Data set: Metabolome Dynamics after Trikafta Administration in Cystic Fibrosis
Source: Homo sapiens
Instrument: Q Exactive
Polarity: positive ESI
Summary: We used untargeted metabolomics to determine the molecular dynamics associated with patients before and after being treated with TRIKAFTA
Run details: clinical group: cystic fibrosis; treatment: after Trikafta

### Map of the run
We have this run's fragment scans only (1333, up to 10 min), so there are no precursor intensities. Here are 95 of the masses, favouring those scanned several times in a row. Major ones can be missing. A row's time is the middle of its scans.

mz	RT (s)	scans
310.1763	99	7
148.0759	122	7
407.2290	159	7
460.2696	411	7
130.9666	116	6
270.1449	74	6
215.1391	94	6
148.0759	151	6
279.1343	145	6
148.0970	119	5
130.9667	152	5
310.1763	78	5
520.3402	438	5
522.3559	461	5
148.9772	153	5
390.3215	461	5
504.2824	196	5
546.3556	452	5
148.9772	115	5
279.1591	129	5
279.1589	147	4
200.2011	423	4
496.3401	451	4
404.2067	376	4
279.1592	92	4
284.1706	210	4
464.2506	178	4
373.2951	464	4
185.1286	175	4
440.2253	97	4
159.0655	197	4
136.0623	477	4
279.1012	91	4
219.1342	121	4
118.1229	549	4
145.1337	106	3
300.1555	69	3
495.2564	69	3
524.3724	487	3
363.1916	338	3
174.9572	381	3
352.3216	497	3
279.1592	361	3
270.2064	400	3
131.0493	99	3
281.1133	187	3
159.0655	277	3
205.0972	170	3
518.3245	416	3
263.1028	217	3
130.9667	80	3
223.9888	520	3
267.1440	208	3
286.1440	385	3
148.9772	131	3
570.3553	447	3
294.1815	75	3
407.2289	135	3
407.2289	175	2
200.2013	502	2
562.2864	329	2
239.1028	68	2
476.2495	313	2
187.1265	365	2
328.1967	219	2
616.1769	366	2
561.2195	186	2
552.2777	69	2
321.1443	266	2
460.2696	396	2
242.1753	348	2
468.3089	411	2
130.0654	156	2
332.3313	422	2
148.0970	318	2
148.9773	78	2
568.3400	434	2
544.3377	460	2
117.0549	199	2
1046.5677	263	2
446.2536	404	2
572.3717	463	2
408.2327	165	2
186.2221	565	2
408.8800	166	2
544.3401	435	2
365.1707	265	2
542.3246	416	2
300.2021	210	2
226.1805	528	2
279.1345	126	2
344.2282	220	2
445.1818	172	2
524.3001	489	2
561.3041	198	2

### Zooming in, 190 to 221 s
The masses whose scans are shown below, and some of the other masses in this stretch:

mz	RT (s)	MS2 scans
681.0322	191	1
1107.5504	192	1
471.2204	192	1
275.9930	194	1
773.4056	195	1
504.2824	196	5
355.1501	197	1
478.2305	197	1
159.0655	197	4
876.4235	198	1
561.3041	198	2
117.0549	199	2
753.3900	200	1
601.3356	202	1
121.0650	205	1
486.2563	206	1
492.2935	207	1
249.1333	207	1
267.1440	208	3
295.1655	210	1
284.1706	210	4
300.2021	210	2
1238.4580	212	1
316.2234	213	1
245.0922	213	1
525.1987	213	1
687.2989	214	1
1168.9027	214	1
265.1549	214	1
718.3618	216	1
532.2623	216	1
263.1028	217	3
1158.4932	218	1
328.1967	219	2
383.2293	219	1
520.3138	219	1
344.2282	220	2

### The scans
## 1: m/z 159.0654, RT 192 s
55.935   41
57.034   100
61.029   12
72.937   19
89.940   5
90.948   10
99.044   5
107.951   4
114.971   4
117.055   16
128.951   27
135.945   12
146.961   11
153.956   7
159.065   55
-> Tentative composition C7H11O4+. Estimated probability 0.74.
Chance of each structure: Glyceryl diacetate, CC(=O)OCC(CO)OC(C)=O as [M+H-H2O]+ (0.28); (3-acetyloxy-2-hydroxypropyl) acetate, CC(=O)OCC(O)COC(C)=O as [M+H-H2O]+ (0.06); 2-acetyloxyprop-1-enyl acetate, CC(=O)OC=C(C)OC(C)=O as [M+H]+ (0.03); other (0.63)
Peaks: 57.034 C3H5O+; 61.029 C2H5O2+; 99.044 C5H7O2+; 117.055 C5H9O3+; 159.065 C7H11O4+ (precursor)

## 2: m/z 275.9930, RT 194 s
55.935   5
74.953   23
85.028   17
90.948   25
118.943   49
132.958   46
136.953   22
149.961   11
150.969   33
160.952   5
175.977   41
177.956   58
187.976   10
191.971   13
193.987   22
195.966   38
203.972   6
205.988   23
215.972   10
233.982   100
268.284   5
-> Likely inorganic or metal-containing ion. Estimated probability 0.80.

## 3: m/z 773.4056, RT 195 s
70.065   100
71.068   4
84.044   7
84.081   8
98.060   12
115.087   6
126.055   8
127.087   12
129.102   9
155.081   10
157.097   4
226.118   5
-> Fragments with one fitting formula: 155.081 C7H11N2O2+, 129.102 C6H13N2O+, 127.087 C6H11N2O+, 126.055 C6H8NO2+, 115.087 C5H11N2O+, 98.060 C5H8NO+, 84.081 C5H10N+, 84.044 C4H6NO+, 70.065 C4H8N+. Possible markers: 70.065 (proline immonium). Formula: undetermined. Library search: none.

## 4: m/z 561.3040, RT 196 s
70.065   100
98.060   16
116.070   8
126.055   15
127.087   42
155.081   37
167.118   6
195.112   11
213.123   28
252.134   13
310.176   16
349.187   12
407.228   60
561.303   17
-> C27H41N6O7+; most likely C27H40N6O7 as [M+H]+. No structure assigned. Estimated probability 0.99. Class: Polypeptides.
Chance of each structure for C27H40N6O7 [M+H]+: NCC(=O)N1CCCC1C(=O)N1CCCC1C(=O)N1CCCC1C(=O)N1CCCC1C(=O)N1CCCC1C(=O)O (0.47); O=C(NCC(=O)N1CCCC1C(=O)N1CCCC1C(=O)N1CCCC1C(=O)N1CCCC1C(=O)O)C1CCCN1 (in silico) (0.03); other (0.50)
Peaks: 70.065 C4H8N+; 98.060 C5H8NO+; 116.070 C5H10NO2+; 126.055 C6H8NO2+; 127.087 C6H11N2O+; 155.081 C7H11N2O2+; 167.118 C9H15N2O+; 195.112 C10H15N2O2+; 213.123 C10H17N2O3+; 252.134 C12H18N3O3+; 310.176 C15H24N3O4+; 349.187 C17H25N4O4+; 407.228 C20H31N4O5+; 561.303 C27H41N6O7+ (precursor)

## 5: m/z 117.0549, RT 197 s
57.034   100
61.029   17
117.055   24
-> C5H9O3+; most likely C5H8O3 as [M+H]+. No structure assigned. Estimated probability 0.75.
Peaks: 57.034 C3H5O+; 61.029 C2H5O2+; 117.055 C5H9O3+ (precursor)

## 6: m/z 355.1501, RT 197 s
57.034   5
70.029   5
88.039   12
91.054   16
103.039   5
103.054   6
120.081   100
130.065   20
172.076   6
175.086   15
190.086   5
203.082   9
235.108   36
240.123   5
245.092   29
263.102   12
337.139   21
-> Likely NC(CC(=O)O)C(=O)NC(Cc1ccccc1)C(=O)OCC(O)CO or a close isomer (C16H22N2O7, [M+H]+). Estimated probability 0.76. Class: Carboxylic acids and derivatives.
Peaks: 57.034 C3H5O+; 70.029 C3H4NO+; 88.039 C3H6NO2+; 91.054 C7H7+; 103.039 C4H7O3+; 103.054 C8H7+; 120.081 C8H10N+; 130.065 C9H8N+; 172.076 C11H10NO+; 175.086 C10H11N2O+; 190.086 C11H12NO2+; 203.082 C11H11N2O2+; 235.108 C12H15N2O3+; 240.123 C12H18NO4+; 245.092 C13H13N2O3+; 263.102 C13H15N2O4+; 337.139 C16H21N2O6+

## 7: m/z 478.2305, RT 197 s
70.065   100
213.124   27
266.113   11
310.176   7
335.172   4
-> C22H32N5O7+; most likely C22H31N5O7 as [M+H]+. No structure assigned. Estimated probability 0.97.
Chance of each structure for C22H31N5O7 [M+H]+: O=C1CCC(C(=O)NCC(=O)N2CCCC2C(=O)N2CCCC2C(=O)N2CCCC2C(=O)O)N1 (in silico) (0.20); other (0.80)
Peaks: 70.065 C4H8N+; 213.124 C10H17N2O3+; 266.113 C12H16N3O4+; 310.176 C15H24N3O4+; 335.172 C16H23N4O4+

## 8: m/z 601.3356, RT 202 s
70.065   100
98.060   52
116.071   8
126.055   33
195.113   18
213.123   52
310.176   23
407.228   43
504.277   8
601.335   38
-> Likely O=C(O)C1CCCN1C(=O)C1CCCN1C(=O)C1CCCN1C(=O)C1CCCN1C(=O)C1CCCN1C(=O)C1CCCN1 or a close isomer (C30H44N6O7, [M+H]+). Estimated probability 0.74.
Peaks: 70.065 C4H8N+; 98.060 C5H8NO+; 116.071 C5H10NO2+; 126.055 C6H8NO2+; 195.113 C10H15N2O2+; 213.123 C10H17N2O3+; 310.176 C15H24N3O4+; 407.228 C20H31N4O5+; 601.335 C30H45N6O7+ (precursor)

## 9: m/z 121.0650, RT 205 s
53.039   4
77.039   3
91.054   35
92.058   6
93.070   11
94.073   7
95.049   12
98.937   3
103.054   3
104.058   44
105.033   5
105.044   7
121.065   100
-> The ion is C8H9O+.

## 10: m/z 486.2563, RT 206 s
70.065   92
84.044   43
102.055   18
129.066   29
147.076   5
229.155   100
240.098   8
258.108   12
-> The ion is C21H36N5O8+. Estimated probability 1.00.
Peaks: 70.065 C4H8N+; 84.044 C4H6NO+; 102.055 C4H8NO2+; 129.066 C5H9N2O2+; 147.076 C5H11N2O3+; 229.155 C11H21N2O3+; 240.098 C10H14N3O4+; 258.108 C10H16N3O5+

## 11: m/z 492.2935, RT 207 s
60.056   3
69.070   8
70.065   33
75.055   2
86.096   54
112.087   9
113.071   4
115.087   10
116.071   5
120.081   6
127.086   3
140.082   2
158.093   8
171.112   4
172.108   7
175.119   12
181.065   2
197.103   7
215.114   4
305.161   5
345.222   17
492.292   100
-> C23H38N7O5+; most likely C23H37N7O5 as [M+H]+. No structure assigned. Estimated probability 0.98. Class: Polypeptides.
Chance of each structure for C23H37N7O5 [M+H]+: CCC(C)C(N)C(=O)NCC(=O)NC(CCCNC(=N)N)C(=O)NC(Cc1ccccc1)C(=O)O (in silico) (0.17); other (0.83)
Peaks: 69.070 C5H9+; 70.065 C4H8N+; 75.055 C2H7N2O+; 86.096 C5H12N+; 112.087 C5H10N3+; 113.071 C5H9N2O+; 115.087 C5H11N2O+; 116.071 C5H10NO2+; 120.081 C8H10N+; 127.086 C6H11N2O+; 140.082 C6H10N3O+; 158.093 C6H12N3O2+; 171.112 C8H15N2O2+; 172.108 C7H14N3O2+; 175.119 C6H15N4O2+; 181.065 C13H9O+; 197.103 C8H13N4O2+; 215.114 C8H15N4O3+; 305.161 C15H21N4O3+; 492.292 C23H38N7O5+ (precursor)

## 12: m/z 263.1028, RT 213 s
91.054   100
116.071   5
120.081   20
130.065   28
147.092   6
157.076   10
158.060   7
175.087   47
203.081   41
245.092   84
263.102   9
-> The ion is C13H15N2O4+. Estimated probability 1.00. Class: Carboxylic acids and derivatives.
Peaks: 91.054 C7H7+; 116.071 C5H10NO2+; 120.081 C8H10N+; 130.065 C9H8N+; 147.092 C9H11N2+; 157.076 C10H9N2+; 158.060 C10H8NO+; 175.087 C10H11N2O+; 203.081 C11H11N2O2+; 245.092 C13H13N2O3+; 263.102 C13H15N2O4+ (precursor)

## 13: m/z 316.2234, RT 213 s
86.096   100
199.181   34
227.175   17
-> C15H30N3O4+; most likely C15H29N3O4 as [M+H]+. No structure assigned. Estimated probability 1.00. Class: Polypeptides.
Chance of each structure for C15H29N3O4 [M+H]+: Ile-Ile-Ala, CCC(C)C(N)C(=O)NC(C(=O)NC(C)C(=O)O)C(C)CC (0.09); Leu-Leu-Ala, CC(C)CC(N)C(=O)NC(CC(C)C)C(=O)NC(C)C(=O)O (0.06); Ile-Leu-Ala, CCC(C)C(N)C(=O)NC(CC(C)C)C(=O)NC(C)C(=O)O (0.06); Leu-Ile-Ala, CCC(C)C(NC(=O)C(N)CC(C)C)C(=O)NC(C)C(=O)O (0.05); other (0.74)
Peaks: 86.096 C5H12N+; 199.181 C11H23N2O+; 227.175 C12H23N2O2+

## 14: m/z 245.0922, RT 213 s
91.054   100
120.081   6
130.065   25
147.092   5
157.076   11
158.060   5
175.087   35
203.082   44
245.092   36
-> The ion is C13H13N2O3+. Estimated probability 0.99.
Peaks: 91.054 C7H7+; 120.081 C8H10N+; 130.065 C9H8N+; 147.092 C9H11N2+; 157.076 C10H9N2+; 158.060 C10H8NO+; 175.087 C10H11N2O+; 203.082 C11H11N2O2+; 245.092 C13H13N2O3+ (precursor)

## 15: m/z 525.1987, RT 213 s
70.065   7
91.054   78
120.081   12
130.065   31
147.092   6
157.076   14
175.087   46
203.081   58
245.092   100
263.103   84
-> The ion is C26H29N4O8+. Estimated probability 1.00.
Peaks: 70.065 C4H8N+; 91.054 C7H7+; 120.081 C8H10N+; 130.065 C9H8N+; 147.092 C9H11N2+; 157.076 C10H9N2+; 175.087 C10H11N2O+; 203.081 C11H11N2O2+; 245.092 C13H13N2O3+; 263.103 C13H15N2O4+

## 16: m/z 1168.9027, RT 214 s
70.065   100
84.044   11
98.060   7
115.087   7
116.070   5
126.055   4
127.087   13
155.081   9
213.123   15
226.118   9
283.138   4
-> Fragments with one fitting formula: 155.081 C7H11N2O2+, 127.087 C6H11N2O+, 115.087 C5H11N2O+, 98.060 C5H8NO+, 84.044 C4H6NO+, 70.065 C4H8N+. Possible markers: 70.065 (proline immonium). Formula: undetermined. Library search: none.

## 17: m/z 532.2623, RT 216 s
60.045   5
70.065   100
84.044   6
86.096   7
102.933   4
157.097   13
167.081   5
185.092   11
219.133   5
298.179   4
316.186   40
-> C22H38N5O10+; most likely C22H37N5O10 as [M+H]+. No structure assigned. Estimated probability 0.98. Class: Polypeptides.
Peaks: 60.045 C2H6NO+; 70.065 C4H8N+; 84.044 C4H6NO+; 86.096 C5H12N+; 157.097 C7H13N2O2+; 167.081 C8H11N2O2+; 185.092 C8H13N2O3+; 316.186 C14H26N3O5+

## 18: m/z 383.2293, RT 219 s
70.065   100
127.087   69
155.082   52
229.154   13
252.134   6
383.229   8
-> C18H31N4O5+; most likely C18H30N4O5 as [M+H]+. No structure assigned. Estimated probability 1.00. Class: Polypeptides.
Chance of each structure for C18H30N4O5 [M+H]+: CC(C)CC(NC(=O)C1CCCN1C(=O)C1CCCN1C(=O)CN)C(=O)O (in silico) (0.10); CCC(C)C(NC(=O)C1CCCN1C(=O)C1CCCN1C(=O)CN)C(=O)O (in silico) (0.06); other (0.84)
Peaks: 70.065 C4H8N+; 127.087 C6H11N2O+; 155.082 C7H11N2O2+; 252.134 C12H18N3O3+; 383.229 C18H31N4O5+ (precursor)

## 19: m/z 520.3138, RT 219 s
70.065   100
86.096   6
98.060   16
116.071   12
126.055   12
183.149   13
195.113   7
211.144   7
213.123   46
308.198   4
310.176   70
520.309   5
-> C26H42N5O6+; most likely C26H41N5O6 as [M+H]+. No structure assigned. Estimated probability 0.97. Class: Polypeptides.
Chance of each structure for C26H41N5O6 [M+H]+: CCC(C)C(N)C(=O)N1CCCC1C(=O)N1CCCC1C(=O)N1CCCC1C(=O)N1CCCC1C(=O)O (in silico) (0.12); CC(C)CC(N)C(=O)N1CCCC1C(=O)N1CCCC1C(=O)N1CCCC1C(=O)N1CCCC1C(=O)O (in silico) (0.08); other (0.80)
Peaks: 70.065 C4H8N+; 86.096 C5H12N+; 98.060 C5H8NO+; 116.071 C5H10NO2+; 126.055 C6H8NO2+; 183.149 C10H19N2O+; 195.113 C10H15N2O2+; 211.144 C11H19N2O2+; 213.123 C10H17N2O3+; 308.198 C16H26N3O3+; 310.176 C15H24N3O4+; 520.309 C26H42N5O6+ (precursor)

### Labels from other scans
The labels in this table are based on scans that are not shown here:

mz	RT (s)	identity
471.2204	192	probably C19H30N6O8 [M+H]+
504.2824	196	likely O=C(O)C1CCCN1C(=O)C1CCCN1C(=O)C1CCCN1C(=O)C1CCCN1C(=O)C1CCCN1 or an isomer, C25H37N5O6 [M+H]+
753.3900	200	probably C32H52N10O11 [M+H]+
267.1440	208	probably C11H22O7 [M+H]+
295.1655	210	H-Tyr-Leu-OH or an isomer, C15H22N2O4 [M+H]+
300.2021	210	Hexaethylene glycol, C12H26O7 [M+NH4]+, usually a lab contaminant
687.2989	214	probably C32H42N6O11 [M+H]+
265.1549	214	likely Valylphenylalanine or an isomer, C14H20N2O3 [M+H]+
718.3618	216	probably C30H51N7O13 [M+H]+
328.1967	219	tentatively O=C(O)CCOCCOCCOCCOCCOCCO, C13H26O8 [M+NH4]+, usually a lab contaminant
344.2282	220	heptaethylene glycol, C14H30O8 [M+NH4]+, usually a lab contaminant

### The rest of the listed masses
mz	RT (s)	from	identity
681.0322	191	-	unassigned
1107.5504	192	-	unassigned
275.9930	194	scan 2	probably an inorganic or metal-containing ion
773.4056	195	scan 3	unassigned
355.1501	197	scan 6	likely NC(CC(=O)O)C(=O)NC(Cc1ccccc1)C(=O)OCC(O)CO or an isomer, C16H22N2O7 [M+H]+
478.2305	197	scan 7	probably C22H31N5O7 [M+H]+
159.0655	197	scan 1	tentatively C7H11O4+
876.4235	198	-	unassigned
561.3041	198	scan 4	probably C27H40N6O7 [M+H]+
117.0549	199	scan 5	probably C5H8O3 [M+H]+
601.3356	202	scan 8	likely O=C(O)C1CCCN1C(=O)C1CCCN1C(=O)C1CCCN1C(=O)C1CCCN1C(=O)C1CCCN1C(=O)C1CCCN1 or an isomer, C30H44N6O7 [M+H]+, usually a lab contaminant
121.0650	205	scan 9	probably C8H9O+
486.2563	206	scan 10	C21H36N5O8+
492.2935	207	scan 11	probably C23H37N7O5 [M+H]+
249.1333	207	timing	probably [M+H-H2O]+ of the molecule that gives 267.1440 (C11H22O7)
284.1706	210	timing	probably [M+NH4]+ of the molecule that gives 267.1440 (C11H22O7)
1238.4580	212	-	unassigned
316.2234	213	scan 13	probably C15H29N3O4 [M+H]+
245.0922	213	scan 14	C13H13N2O3+
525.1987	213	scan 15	C26H29N4O8+
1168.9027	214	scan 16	unassigned
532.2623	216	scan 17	probably C22H37N5O10 [M+H]+
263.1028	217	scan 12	C13H15N2O4+
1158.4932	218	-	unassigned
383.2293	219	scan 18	probably C18H30N4O5 [M+H]+
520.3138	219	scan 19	probably C26H41N5O6 [M+H]+

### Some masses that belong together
- At 208 s, 3 masses probably come from one molecule, C11H22O7: 267.1440 [M+H]+, 284.1706 [M+NH4]+ and 249.1333 [M+H-H2O]+.